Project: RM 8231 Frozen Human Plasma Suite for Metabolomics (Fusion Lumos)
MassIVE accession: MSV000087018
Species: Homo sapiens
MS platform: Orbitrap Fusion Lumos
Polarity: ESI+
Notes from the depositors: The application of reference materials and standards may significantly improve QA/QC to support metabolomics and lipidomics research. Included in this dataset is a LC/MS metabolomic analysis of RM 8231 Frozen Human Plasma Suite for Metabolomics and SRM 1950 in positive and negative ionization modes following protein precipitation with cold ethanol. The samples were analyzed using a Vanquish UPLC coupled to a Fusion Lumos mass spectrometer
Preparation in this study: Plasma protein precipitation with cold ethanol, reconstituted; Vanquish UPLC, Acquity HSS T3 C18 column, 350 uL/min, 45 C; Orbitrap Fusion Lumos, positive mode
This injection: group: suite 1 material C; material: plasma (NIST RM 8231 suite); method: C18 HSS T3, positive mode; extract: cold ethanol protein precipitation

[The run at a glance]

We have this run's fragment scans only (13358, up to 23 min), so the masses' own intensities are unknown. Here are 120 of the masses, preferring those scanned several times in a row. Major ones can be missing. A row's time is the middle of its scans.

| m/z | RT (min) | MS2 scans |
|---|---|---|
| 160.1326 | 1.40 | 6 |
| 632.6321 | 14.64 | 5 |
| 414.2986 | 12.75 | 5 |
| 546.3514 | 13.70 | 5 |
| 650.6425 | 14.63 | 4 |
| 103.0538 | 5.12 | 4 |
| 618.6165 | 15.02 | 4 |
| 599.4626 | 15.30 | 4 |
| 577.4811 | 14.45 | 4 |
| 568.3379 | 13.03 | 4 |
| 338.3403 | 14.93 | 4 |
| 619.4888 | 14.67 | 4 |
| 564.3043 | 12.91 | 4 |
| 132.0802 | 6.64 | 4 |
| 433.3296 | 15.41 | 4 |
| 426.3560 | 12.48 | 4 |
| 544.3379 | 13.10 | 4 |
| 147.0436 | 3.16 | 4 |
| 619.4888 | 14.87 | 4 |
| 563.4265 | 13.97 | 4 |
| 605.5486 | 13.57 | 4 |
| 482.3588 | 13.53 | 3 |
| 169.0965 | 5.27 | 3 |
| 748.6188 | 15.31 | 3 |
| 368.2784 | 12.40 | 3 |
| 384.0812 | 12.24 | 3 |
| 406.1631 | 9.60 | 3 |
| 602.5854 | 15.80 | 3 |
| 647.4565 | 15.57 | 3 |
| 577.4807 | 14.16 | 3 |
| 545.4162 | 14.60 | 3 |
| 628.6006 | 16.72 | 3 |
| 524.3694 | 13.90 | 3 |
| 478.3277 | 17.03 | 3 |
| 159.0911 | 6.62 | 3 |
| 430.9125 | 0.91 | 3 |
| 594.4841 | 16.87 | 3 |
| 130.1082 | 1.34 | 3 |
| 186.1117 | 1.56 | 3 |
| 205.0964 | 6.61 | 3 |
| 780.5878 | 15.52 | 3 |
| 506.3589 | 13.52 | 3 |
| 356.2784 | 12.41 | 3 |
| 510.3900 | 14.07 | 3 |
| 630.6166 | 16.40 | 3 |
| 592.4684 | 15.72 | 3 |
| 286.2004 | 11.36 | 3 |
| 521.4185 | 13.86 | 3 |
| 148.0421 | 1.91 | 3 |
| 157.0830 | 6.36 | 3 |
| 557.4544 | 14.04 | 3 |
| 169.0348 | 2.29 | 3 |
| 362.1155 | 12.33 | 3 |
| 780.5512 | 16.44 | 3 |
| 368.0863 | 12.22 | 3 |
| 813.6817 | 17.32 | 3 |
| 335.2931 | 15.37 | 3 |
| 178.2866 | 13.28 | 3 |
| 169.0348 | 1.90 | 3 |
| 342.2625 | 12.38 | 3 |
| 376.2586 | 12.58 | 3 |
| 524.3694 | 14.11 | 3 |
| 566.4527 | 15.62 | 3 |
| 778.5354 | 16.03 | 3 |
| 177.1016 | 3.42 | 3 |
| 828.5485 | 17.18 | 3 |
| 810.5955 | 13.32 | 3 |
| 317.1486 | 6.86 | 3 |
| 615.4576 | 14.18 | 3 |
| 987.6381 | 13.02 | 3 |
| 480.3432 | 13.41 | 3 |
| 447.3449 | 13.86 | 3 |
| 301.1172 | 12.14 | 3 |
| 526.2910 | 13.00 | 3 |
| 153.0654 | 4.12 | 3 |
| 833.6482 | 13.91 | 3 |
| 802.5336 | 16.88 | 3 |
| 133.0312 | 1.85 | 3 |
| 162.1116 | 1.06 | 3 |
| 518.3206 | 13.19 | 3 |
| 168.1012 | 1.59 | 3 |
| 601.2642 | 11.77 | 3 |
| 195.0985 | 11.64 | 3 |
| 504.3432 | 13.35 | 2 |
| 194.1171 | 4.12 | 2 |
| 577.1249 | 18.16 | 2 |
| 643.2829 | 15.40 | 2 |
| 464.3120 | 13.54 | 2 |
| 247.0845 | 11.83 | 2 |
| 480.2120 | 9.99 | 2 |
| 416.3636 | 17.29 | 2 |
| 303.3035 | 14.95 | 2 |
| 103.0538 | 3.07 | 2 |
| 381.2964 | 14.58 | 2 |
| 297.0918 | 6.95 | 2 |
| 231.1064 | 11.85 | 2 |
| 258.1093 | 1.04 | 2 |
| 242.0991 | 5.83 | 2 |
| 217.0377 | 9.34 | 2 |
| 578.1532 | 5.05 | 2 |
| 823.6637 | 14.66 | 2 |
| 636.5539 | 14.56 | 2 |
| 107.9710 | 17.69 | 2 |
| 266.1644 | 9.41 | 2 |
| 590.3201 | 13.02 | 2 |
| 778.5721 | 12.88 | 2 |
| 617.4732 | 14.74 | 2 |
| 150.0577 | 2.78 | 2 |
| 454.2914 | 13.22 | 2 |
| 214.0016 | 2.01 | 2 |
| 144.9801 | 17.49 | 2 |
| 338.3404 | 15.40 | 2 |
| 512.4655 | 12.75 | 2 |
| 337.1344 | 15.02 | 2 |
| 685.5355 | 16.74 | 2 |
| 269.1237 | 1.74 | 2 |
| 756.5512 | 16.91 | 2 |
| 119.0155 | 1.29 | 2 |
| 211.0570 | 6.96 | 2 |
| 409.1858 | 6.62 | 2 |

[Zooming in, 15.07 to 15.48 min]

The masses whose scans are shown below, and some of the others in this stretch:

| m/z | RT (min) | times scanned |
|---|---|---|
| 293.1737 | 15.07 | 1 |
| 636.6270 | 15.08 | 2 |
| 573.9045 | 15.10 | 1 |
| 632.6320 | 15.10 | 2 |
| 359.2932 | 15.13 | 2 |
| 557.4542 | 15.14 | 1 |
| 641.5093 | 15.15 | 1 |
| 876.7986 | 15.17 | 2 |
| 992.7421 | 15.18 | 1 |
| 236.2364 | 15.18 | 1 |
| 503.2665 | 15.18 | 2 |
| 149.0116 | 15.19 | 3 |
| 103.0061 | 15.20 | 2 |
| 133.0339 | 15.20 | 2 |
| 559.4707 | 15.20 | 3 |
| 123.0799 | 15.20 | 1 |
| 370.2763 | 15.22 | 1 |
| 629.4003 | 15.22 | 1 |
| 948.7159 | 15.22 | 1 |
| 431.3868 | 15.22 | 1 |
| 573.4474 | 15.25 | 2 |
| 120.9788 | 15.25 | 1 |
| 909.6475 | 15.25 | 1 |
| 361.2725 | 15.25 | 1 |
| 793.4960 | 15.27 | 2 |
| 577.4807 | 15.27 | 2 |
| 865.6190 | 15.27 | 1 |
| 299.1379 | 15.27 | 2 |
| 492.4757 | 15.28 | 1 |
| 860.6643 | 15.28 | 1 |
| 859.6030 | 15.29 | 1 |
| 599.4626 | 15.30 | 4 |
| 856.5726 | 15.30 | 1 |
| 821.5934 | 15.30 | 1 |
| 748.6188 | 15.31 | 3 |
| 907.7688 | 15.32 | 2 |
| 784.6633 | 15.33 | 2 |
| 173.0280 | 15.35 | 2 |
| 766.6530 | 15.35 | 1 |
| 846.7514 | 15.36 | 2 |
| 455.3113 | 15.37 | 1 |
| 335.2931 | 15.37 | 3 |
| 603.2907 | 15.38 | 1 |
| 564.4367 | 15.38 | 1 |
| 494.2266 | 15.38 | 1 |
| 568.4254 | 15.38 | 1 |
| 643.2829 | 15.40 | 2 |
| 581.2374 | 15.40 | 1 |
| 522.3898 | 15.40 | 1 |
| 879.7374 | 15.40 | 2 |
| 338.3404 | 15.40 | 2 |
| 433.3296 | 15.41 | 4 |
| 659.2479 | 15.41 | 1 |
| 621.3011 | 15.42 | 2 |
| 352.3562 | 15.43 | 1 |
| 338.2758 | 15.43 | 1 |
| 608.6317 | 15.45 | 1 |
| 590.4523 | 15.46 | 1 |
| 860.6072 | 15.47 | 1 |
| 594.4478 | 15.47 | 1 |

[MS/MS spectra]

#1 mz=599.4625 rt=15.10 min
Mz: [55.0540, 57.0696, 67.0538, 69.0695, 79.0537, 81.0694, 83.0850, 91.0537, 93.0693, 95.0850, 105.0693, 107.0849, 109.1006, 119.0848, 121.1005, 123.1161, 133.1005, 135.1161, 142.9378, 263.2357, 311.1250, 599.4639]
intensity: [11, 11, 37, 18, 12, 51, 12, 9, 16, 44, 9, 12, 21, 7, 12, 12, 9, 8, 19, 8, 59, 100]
Ion formula probably C36H64NaO5+. A better scan would help confirm this. (p = 0.79)

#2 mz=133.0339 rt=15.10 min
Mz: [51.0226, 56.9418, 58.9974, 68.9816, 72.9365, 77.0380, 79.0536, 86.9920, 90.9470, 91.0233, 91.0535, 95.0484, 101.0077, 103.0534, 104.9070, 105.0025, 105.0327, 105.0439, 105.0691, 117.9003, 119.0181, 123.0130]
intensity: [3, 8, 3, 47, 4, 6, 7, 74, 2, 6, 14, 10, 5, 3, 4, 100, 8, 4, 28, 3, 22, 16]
Likely magnesium adduct ion: MgC3H9O4+. (p = 0.97)

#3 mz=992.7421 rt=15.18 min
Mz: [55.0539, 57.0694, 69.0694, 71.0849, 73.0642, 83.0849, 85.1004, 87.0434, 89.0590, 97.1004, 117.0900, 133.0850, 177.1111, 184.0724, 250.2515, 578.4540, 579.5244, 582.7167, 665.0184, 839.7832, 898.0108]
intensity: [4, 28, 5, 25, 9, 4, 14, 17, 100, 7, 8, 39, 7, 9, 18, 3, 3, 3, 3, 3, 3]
Tentatively CCCCCCCCCCCCCCCCCCOCCOCCOCCOCCOCCOCCOCCOCCOCCOCCOCCOCCOCCOCCOCCOCCO or a related isomer (C50H102O17, [M+NH4]+). (p = 0.52).
Chance of each structure for C50H102O17 [M+NH4]+:
- CCCCCCCCCCCCCCCCCCOCCOCCOCCOCCOCCOCCOCCOCCOCCOCCOCCOCCOCCOCCOCCOCCO: 0.40
- CC(C)CCCCCCCCCCCCCCCOCCOCCOCCOCCOCCOCCOCCOCCOCCOCCOCCOCCOCCOCCOCCOCCO: 0.07
- something else: 0.53

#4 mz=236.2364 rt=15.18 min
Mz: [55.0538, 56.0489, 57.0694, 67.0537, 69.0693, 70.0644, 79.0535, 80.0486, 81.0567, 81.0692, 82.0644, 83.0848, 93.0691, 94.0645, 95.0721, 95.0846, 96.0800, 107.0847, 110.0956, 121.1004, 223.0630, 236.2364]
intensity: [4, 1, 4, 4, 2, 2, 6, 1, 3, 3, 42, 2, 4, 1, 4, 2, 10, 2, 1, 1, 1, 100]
Fragment formulas: 96.0800 C6H10N+, 82.0644 C5H8N+, 79.0535 C6H7+, 67.0537 C5H7+. Ion formula C16H30N+; adduct and structure open. (p = 0.98)

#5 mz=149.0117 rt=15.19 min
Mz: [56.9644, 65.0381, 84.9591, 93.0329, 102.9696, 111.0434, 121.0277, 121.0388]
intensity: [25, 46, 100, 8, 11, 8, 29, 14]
Likely calcium adduct ion: CaC3H9O4+. A better scan would help confirm this. (p = 0.94)

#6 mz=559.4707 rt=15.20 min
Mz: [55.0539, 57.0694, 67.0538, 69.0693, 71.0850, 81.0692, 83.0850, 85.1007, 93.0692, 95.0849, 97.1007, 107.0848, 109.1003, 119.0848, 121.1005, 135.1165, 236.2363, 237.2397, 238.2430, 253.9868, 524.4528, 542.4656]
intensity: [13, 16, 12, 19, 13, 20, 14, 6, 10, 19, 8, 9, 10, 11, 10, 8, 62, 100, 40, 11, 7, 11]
Ion formula probably C36H63O4+. This ion alone may not settle the call. Much of the strong signal is not assigned to this ion.

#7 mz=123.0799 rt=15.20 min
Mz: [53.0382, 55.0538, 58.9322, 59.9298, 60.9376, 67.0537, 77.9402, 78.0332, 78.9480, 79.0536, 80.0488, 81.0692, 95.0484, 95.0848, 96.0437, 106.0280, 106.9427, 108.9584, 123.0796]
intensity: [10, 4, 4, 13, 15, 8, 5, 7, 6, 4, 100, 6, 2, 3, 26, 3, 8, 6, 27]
Ion formula probably C8H11O+. A better scan would help confirm this.

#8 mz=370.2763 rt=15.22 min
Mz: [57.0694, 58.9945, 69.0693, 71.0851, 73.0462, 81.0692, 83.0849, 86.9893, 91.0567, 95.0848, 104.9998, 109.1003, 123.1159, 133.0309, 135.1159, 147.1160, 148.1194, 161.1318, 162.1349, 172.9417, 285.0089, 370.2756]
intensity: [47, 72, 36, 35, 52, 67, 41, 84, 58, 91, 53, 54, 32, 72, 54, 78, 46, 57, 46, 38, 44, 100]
Small ions: 161.1318 C12H17+, 147.1160 C11H15+, 135.1159 C10H15+, 95.0848 C7H11+, 81.0692 C6H9+. Tentative formulas, best first: C21H40NO2S+, score 0.13. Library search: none.

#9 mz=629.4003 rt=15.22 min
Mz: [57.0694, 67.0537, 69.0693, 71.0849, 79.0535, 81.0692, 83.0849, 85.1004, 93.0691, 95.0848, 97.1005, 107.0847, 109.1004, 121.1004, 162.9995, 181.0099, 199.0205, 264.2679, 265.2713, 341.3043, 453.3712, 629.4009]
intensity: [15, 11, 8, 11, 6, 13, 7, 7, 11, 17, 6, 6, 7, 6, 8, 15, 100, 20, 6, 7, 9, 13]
Ion C35H58NaO8+, likely [M+Na]+ of C35H58O8; structure open. (p = 0.87)

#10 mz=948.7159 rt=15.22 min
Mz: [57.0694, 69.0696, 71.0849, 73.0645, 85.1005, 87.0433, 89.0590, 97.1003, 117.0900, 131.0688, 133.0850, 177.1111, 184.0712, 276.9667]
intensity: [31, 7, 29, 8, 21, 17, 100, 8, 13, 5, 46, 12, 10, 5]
Assigned ions: 133.0850 C6H13O3+, 89.0590 C4H9O2+, 57.0694 C4H9+. Ion C48H102NO16+, likely [M+NH4]+ of C48H98O16; structure open. (p = 0.79).
Chance of each structure for C48H98O16 [M+NH4]+:
- CCCCCCCCCCCCCCCCCCOCCOCCOCCOCCOCCOCCOCCOCCOCCOCCOCCOCCOCCOCCOCCO: 0.48
- something else: 0.52

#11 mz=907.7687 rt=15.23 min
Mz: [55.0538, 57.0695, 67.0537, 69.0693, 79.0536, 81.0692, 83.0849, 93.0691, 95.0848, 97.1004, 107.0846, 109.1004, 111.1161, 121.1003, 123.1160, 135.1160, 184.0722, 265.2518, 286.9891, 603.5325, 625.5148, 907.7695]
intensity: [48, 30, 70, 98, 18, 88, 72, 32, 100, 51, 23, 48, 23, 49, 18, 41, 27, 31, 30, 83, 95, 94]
Ion formula probably C57H104NaO6+.

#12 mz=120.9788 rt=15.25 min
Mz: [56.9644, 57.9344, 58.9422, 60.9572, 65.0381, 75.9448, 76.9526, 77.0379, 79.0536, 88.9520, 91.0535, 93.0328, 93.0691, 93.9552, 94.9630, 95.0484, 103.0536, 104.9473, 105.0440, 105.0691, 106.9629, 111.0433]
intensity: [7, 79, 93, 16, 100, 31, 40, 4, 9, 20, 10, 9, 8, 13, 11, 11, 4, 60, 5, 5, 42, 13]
Likely inorganic or metal-containing ion. (p = 0.80)

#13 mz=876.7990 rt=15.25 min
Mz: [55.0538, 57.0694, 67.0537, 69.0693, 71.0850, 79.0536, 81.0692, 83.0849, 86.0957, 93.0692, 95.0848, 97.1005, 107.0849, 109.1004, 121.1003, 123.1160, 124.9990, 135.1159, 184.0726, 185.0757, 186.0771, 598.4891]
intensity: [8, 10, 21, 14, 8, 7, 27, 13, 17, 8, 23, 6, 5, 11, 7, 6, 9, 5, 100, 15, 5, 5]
Small ions: 95.0848 C7H11+, 86.0957 C5H12N+, 81.0692 C6H9+, 69.0693 C5H9+, 67.0537 C5H7+. No formula scored well. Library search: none.

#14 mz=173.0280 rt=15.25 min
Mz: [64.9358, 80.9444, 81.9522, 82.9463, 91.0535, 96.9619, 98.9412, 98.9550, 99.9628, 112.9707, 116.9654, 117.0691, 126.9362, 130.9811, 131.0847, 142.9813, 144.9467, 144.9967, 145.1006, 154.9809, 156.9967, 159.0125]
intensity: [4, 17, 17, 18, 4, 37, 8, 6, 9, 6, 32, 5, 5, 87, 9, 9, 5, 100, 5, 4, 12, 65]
Likely inorganic or metal-containing ion. A better scan would help confirm this. (p = 0.78)

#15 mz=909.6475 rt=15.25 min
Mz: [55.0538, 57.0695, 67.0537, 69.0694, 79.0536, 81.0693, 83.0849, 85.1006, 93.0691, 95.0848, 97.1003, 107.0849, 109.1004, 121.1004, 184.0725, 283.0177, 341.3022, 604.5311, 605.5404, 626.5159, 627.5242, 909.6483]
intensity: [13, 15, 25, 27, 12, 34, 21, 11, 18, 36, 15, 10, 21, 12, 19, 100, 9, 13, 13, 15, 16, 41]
Ion C46H94NaO15+, likely [M+Na]+ of C46H94O15; structure open. This ion alone may not settle the call. (p = 0.88)

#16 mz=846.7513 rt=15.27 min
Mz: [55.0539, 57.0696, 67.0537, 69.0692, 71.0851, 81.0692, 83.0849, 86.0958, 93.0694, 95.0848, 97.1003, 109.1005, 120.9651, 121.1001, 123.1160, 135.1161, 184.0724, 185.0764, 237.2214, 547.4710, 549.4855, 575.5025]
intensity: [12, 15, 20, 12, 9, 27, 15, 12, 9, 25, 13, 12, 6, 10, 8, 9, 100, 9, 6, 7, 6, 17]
Small ions: 95.0848 C7H11+, 83.0849 C6H11+, 81.0692 C6H9+, 67.0537 C5H7+, 57.0696 C4H9+. No formula scored well. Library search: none.

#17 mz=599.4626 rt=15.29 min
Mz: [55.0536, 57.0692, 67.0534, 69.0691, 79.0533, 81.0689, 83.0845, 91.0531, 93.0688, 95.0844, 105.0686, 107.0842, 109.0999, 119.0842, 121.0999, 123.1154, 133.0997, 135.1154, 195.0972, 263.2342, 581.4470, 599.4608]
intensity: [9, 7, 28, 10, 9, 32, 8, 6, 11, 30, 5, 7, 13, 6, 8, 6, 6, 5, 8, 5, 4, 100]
Ion formula probably C36H64NaO5+.

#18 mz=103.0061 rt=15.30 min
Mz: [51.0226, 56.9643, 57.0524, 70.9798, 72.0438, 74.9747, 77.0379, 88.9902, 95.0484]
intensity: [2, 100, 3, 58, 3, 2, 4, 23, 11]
Likely calcium adduct ion: CaC2H7O2+. (p = 0.65)

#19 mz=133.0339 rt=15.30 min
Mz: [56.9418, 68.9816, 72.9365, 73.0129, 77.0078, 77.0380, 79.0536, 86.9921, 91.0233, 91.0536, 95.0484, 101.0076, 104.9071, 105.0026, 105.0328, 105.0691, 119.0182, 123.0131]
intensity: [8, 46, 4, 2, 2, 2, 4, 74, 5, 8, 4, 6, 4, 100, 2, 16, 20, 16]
Likely magnesium adduct ion: MgC3H9O4+. (p = 0.97)

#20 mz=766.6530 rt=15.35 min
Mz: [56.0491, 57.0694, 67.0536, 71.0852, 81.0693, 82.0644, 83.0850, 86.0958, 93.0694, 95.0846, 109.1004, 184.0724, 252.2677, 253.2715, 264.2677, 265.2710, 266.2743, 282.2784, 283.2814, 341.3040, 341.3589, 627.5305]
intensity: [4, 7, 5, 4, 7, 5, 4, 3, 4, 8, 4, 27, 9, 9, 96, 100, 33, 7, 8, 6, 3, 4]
Peaks explained: 264.2677 C18H34N+, 252.2677 C17H34N+, 95.0846 C7H11+, 81.0693 C6H9+. Ion formula probably C46H88NO7+. Much of the strong signal is not assigned to this ion.

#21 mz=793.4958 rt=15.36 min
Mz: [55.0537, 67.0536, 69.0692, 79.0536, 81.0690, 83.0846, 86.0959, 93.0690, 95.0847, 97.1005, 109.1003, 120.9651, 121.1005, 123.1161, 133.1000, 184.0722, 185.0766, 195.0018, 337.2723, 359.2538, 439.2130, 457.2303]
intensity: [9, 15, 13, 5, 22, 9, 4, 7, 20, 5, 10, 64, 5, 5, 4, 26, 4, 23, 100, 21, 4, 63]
Small ions: 109.1003 C8H13+, 95.0847 C7H11+, 81.0690 C6H9+, 69.0692 C5H9+, 67.0536 C5H7+. No formula scored well. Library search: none.

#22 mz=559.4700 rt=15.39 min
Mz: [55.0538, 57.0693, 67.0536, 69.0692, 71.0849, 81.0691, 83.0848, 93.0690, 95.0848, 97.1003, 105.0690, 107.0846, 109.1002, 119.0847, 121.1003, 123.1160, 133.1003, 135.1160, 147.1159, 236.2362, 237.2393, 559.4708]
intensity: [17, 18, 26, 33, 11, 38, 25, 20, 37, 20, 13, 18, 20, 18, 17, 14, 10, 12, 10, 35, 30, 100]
Fragments: 95.0848 C7H11+, 81.0691 C6H9+. Ion formula probably C36H63O4+. (p = 0.82)

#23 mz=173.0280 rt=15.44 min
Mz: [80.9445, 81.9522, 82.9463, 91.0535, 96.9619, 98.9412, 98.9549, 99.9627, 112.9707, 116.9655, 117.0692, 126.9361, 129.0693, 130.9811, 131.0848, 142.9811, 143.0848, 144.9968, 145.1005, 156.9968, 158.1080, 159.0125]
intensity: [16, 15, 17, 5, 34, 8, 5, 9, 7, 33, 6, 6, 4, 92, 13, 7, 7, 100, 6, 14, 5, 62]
Likely inorganic or metal-containing ion. A better scan would help confirm this. (p = 0.78)

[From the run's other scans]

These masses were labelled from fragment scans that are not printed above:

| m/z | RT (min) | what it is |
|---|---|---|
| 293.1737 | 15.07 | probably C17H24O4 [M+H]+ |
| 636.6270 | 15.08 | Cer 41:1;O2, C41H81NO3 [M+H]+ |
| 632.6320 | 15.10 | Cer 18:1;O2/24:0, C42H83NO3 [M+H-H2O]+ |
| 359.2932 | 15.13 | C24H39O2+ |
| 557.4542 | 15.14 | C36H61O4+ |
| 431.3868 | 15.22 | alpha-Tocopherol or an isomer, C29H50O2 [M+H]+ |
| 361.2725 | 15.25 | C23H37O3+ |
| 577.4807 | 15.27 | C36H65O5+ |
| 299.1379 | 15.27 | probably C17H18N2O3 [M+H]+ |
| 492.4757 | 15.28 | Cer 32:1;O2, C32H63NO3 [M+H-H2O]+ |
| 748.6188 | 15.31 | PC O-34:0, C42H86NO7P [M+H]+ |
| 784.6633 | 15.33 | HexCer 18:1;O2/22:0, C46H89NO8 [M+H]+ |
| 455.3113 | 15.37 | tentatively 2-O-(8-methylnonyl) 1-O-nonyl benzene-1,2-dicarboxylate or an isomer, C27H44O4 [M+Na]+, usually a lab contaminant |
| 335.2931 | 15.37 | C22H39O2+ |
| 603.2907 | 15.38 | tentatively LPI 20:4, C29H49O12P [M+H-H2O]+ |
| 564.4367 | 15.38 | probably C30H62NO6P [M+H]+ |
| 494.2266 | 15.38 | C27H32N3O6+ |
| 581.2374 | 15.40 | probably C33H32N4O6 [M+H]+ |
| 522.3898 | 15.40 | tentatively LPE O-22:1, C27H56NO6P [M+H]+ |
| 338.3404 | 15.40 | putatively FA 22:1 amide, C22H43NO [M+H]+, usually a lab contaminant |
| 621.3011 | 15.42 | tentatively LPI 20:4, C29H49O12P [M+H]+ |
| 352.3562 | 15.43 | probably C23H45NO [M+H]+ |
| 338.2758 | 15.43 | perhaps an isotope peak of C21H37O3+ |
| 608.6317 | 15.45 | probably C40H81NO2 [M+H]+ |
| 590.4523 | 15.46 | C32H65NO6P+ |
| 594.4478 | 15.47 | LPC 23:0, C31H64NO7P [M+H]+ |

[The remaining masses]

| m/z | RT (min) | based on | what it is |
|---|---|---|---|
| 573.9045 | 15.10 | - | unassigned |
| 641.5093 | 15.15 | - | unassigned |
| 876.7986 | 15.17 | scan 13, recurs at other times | unassigned (perhaps background, or a peak's tail) |
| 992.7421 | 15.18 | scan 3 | tentatively CCCCCCCCCCCCCCCCCCOCCOCCOCCOCCOCCOCCOCCOCCOCCOCCOCCOCCOCCOCCOCCOCCO or an isomer, C50H102O17 [M+NH4]+, usually a lab contaminant |
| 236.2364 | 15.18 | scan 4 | C16H30N+ |
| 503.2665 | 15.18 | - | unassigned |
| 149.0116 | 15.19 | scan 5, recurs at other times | probably a calcium adduct ion (perhaps background, or a peak's tail) |
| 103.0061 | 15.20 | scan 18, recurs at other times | probably a calcium adduct ion (perhaps background, or a peak's tail) |
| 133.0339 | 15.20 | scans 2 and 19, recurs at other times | probably a magnesium adduct ion (perhaps background, or a peak's tail) |
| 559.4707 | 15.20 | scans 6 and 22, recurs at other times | tentatively C36H63O4+ (the spectrum may be mixed) (perhaps background, or a peak's tail) |
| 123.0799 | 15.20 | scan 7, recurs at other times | tentatively C8H11O+ (perhaps background, or a peak's tail) |
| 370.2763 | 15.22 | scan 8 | unassigned |
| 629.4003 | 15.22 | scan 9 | probably C35H58O8 [M+Na]+ |
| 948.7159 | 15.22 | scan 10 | probably C48H98O16 [M+NH4]+ |
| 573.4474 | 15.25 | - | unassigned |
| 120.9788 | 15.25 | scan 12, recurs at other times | probably an inorganic or metal-containing ion (perhaps background, or a peak's tail) |
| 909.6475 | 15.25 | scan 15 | probably C46H94O15 [M+Na]+ |
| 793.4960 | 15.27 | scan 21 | unassigned |
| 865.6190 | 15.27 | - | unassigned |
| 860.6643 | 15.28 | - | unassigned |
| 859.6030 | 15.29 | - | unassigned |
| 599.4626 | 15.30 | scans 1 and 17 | tentatively C36H64NaO5+ |
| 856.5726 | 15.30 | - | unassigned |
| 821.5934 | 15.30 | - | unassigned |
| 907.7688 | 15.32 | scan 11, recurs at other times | tentatively C57H104NaO6+ (perhaps background, or a peak's tail) |
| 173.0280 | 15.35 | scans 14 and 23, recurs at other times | probably an inorganic or metal-containing ion (perhaps background, or a peak's tail) |
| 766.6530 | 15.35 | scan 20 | tentatively C46H88NO7+ (the spectrum may be mixed) |
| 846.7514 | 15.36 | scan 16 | unassigned |
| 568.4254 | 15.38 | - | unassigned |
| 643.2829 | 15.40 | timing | probably [M+Na]+ of the molecule that gives 621.3011 (tentatively LPI 20:4) |
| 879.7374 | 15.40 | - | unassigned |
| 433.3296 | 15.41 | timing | probably [M+H]+ of the molecule that gives 455.3113 (C27H44O4), usually a lab contaminant |
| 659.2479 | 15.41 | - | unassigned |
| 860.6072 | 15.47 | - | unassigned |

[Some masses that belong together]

- At 15.37 min, 2 masses probably come from one molecule, tentatively 2-O-(8-methylnonyl) 1-O-nonyl benzene-1,2-dicarboxylate or an isomer (C27H44O4), usually a lab contaminant: 455.3113 [M+Na]+ and 433.3296 [M+H]+.
- At 15.42 min, 2 masses probably come from one molecule, tentatively LPI 20:4 (C29H49O12P): 621.3011 [M+H]+ and 643.2829 [M+Na]+.